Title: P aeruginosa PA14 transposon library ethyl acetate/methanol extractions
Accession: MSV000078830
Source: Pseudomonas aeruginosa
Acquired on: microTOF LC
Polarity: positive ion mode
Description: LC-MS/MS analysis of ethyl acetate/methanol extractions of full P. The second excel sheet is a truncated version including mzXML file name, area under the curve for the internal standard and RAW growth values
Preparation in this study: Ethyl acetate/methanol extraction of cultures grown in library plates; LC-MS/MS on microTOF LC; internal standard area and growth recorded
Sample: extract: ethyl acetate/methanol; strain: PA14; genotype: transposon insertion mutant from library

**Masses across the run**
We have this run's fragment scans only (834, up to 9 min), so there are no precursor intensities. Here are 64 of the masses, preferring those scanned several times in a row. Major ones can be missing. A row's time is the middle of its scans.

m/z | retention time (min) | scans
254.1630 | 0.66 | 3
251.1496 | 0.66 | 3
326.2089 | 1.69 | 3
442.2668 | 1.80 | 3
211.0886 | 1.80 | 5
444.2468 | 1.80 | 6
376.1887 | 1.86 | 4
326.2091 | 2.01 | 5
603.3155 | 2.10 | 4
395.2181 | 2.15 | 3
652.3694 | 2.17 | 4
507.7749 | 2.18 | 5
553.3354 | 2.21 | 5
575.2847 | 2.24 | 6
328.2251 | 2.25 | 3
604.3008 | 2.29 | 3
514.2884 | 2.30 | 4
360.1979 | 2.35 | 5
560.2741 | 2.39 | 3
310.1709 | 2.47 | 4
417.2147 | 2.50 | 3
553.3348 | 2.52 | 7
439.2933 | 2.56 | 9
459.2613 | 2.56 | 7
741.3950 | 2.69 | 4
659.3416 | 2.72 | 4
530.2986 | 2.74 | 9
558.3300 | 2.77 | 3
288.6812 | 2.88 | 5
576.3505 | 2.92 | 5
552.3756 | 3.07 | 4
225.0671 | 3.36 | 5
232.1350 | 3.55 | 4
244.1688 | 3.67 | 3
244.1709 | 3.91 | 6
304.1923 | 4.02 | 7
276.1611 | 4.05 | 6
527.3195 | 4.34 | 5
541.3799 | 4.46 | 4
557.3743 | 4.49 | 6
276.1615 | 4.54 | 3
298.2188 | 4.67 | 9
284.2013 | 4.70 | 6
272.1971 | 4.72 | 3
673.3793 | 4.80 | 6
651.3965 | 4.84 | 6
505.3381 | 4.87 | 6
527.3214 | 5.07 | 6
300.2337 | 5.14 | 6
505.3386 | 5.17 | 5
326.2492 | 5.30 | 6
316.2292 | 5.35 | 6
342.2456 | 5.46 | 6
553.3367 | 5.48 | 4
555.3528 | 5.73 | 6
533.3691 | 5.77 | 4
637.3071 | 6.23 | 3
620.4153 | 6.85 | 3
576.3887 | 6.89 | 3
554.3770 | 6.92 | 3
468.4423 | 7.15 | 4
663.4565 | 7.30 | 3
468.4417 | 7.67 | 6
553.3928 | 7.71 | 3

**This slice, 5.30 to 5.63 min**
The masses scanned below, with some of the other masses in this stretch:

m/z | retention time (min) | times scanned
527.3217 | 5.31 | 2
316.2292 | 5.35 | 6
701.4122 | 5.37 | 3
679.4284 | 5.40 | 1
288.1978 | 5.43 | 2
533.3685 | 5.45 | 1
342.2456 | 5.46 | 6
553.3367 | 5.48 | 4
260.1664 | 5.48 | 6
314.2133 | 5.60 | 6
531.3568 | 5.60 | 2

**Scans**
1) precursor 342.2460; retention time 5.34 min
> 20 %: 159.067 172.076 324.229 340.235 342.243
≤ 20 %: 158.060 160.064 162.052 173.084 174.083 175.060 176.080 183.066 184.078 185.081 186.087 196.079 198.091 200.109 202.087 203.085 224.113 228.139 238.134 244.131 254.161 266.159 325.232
Ion formula probably C22H32NO2+. Confidence 0.79.
Fragment ions:
  158.060: C10H8NO+
  172.076: C11H10NO+
  198.091: C13H12NO+
  200.109: C13H14NO+
  202.087: C12H12NO2+
  228.139: C15H18NO+
  244.131: C15H18NO2+ loss of C7H14
  324.229: C22H30NO+ loss of H2O
  342.243: precursor

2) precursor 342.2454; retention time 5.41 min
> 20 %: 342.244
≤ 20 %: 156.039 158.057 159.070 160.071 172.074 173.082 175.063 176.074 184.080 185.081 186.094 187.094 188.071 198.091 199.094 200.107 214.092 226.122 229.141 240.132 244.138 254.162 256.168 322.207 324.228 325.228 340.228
Ion formula C22H32NO2+; adduct and structure open. This scan alone may not settle the call.

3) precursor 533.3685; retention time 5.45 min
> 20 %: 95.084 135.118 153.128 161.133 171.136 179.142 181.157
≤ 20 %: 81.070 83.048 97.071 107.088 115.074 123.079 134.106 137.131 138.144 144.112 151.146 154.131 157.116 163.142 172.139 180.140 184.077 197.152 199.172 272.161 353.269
Ion formula probably C28H53O9+. This scan alone may not settle the call. Confidence 0.76.
Structure candidates for C28H52O9 [M+H]+, most likely first:
  CCCCCCCCCC(CC(=O)OC(CCCCCCC)CC(=O)O)OC1OC(C)C(O)C(O)C1O: 0.28
  CCCCCCCCCC(CC(=O)O)OC(=O)CC(CCCCCCC)OC1OC(C)C(O)C(O)C1O: 0.25
  something else: 0.47
Fragment ions:
  81.070: C6H9+
  83.048: C5H7O+
  95.084: C7H11+
  115.074: C6H11O2+
  123.079: C8H11O+
  135.118: C10H15+
  137.131: C10H17+
  153.128: C10H17O+
  161.133: C12H17+
  179.142: C12H19O+
  181.157: C12H21O+
  197.152: C12H21O2+
  353.269: C21H37O4+

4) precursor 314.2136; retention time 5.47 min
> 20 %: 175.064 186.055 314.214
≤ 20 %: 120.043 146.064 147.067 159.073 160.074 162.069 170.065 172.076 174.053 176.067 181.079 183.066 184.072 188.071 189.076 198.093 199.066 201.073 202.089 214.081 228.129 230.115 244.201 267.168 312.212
Ion formula probably C20H28NO2+. Confidence 0.61. Likely class: Quinolines and derivatives.
Structure candidates for C20H27NO2 [M+H]+, most likely first:
  1-hydroxy-2-[(Z)-undec-4-enyl]quinolin-4-one, CCCCCCC=CCCCc1cc(=O)c2ccccc2n1O: 0.31
  1-methoxy-3-methyl-2-[(E)-non-2-enyl]quinolin-4-one, CCCCCCC=CCc1c(C)c(=O)c2ccccc2n1OC: 0.11
  2-((Z)-undec-4'-enyl)-4-hydroxyquinoline N-oxide, CCCCCCC=CCCCc1cc(O)c2ccccc2[n+]1[O-]: 0.04
  something else: 0.54
Fragment ions:
  120.043: C7H6NO+
  172.076: C11H10NO+
  186.055: C11H8NO2+
  188.071: C11H10NO2+
  198.093: C13H12NO+

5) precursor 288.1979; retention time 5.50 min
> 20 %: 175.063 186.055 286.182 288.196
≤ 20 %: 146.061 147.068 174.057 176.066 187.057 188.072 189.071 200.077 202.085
Reads as calcium adduct ion (CaC17H30N+). Confidence 0.56.

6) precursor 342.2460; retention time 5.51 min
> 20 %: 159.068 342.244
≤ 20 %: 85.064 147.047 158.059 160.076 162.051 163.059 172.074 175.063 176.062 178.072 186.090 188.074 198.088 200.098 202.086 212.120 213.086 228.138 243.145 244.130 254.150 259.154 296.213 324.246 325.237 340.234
Ion formula C22H32NO2+; adduct and structure open. This scan alone may not settle the call. Confidence 0.90.
Fragment ions:
  85.064: C5H9O+
  158.059: C10H8NO+
  160.076: C10H10NO+
  172.074: C11H10NO+
  186.090: C12H12NO+
  202.086: C12H12NO2+
  228.138: C15H18NO+
  244.130: C15H18NO2+ loss of C7H14
  342.244: precursor

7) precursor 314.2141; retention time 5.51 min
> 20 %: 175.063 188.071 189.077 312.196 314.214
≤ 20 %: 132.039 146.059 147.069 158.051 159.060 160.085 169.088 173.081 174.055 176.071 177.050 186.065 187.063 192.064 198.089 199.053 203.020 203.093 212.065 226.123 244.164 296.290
Likely metal adduct ion. Confidence 0.77.

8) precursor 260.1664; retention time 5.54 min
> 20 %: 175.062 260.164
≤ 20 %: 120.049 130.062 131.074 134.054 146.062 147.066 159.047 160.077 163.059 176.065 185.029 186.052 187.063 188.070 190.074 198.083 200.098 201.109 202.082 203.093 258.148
C16H22NO2+; most likely C16H21NO2 as [M+H]+. No structure assigned. Confidence 0.75.
Structure candidates for C16H21NO2 [M+H]+, most likely first:
  2-heptyl-3-hydroxy-4(1H)-Quinolone, CCCCCCCc1nc2ccccc2c(O)c1O: 0.24
  something else: 0.76
Fragment ions:
  146.062: C9H8NO+
  160.077: C10H10NO+
  188.070: C11H10NO2+ loss of C5H12
  260.164: precursor

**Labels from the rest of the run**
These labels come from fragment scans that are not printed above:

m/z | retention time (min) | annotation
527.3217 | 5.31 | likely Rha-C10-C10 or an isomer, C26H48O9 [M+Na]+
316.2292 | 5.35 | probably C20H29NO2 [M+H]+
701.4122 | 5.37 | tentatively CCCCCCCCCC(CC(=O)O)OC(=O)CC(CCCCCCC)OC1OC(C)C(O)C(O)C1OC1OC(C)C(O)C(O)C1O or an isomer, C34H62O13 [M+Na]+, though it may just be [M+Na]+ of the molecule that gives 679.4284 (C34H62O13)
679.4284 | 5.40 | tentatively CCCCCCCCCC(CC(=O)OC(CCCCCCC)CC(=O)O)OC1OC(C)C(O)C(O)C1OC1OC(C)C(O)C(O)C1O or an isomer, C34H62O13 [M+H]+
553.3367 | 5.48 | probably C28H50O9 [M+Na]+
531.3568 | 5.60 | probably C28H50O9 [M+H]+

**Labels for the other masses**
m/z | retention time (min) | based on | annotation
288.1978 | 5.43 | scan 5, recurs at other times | probably a calcium adduct ion (perhaps background, or a peak's tail)
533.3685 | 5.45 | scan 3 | tentatively C28H53O9+
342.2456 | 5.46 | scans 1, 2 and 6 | tentatively C22H32NO2+
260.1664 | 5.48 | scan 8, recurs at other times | probably C16H21NO2 [M+H]+ (perhaps background, or a peak's tail)
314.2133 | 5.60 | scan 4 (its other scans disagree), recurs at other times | tentatively C20H28NO2+ (perhaps background, or a peak's tail)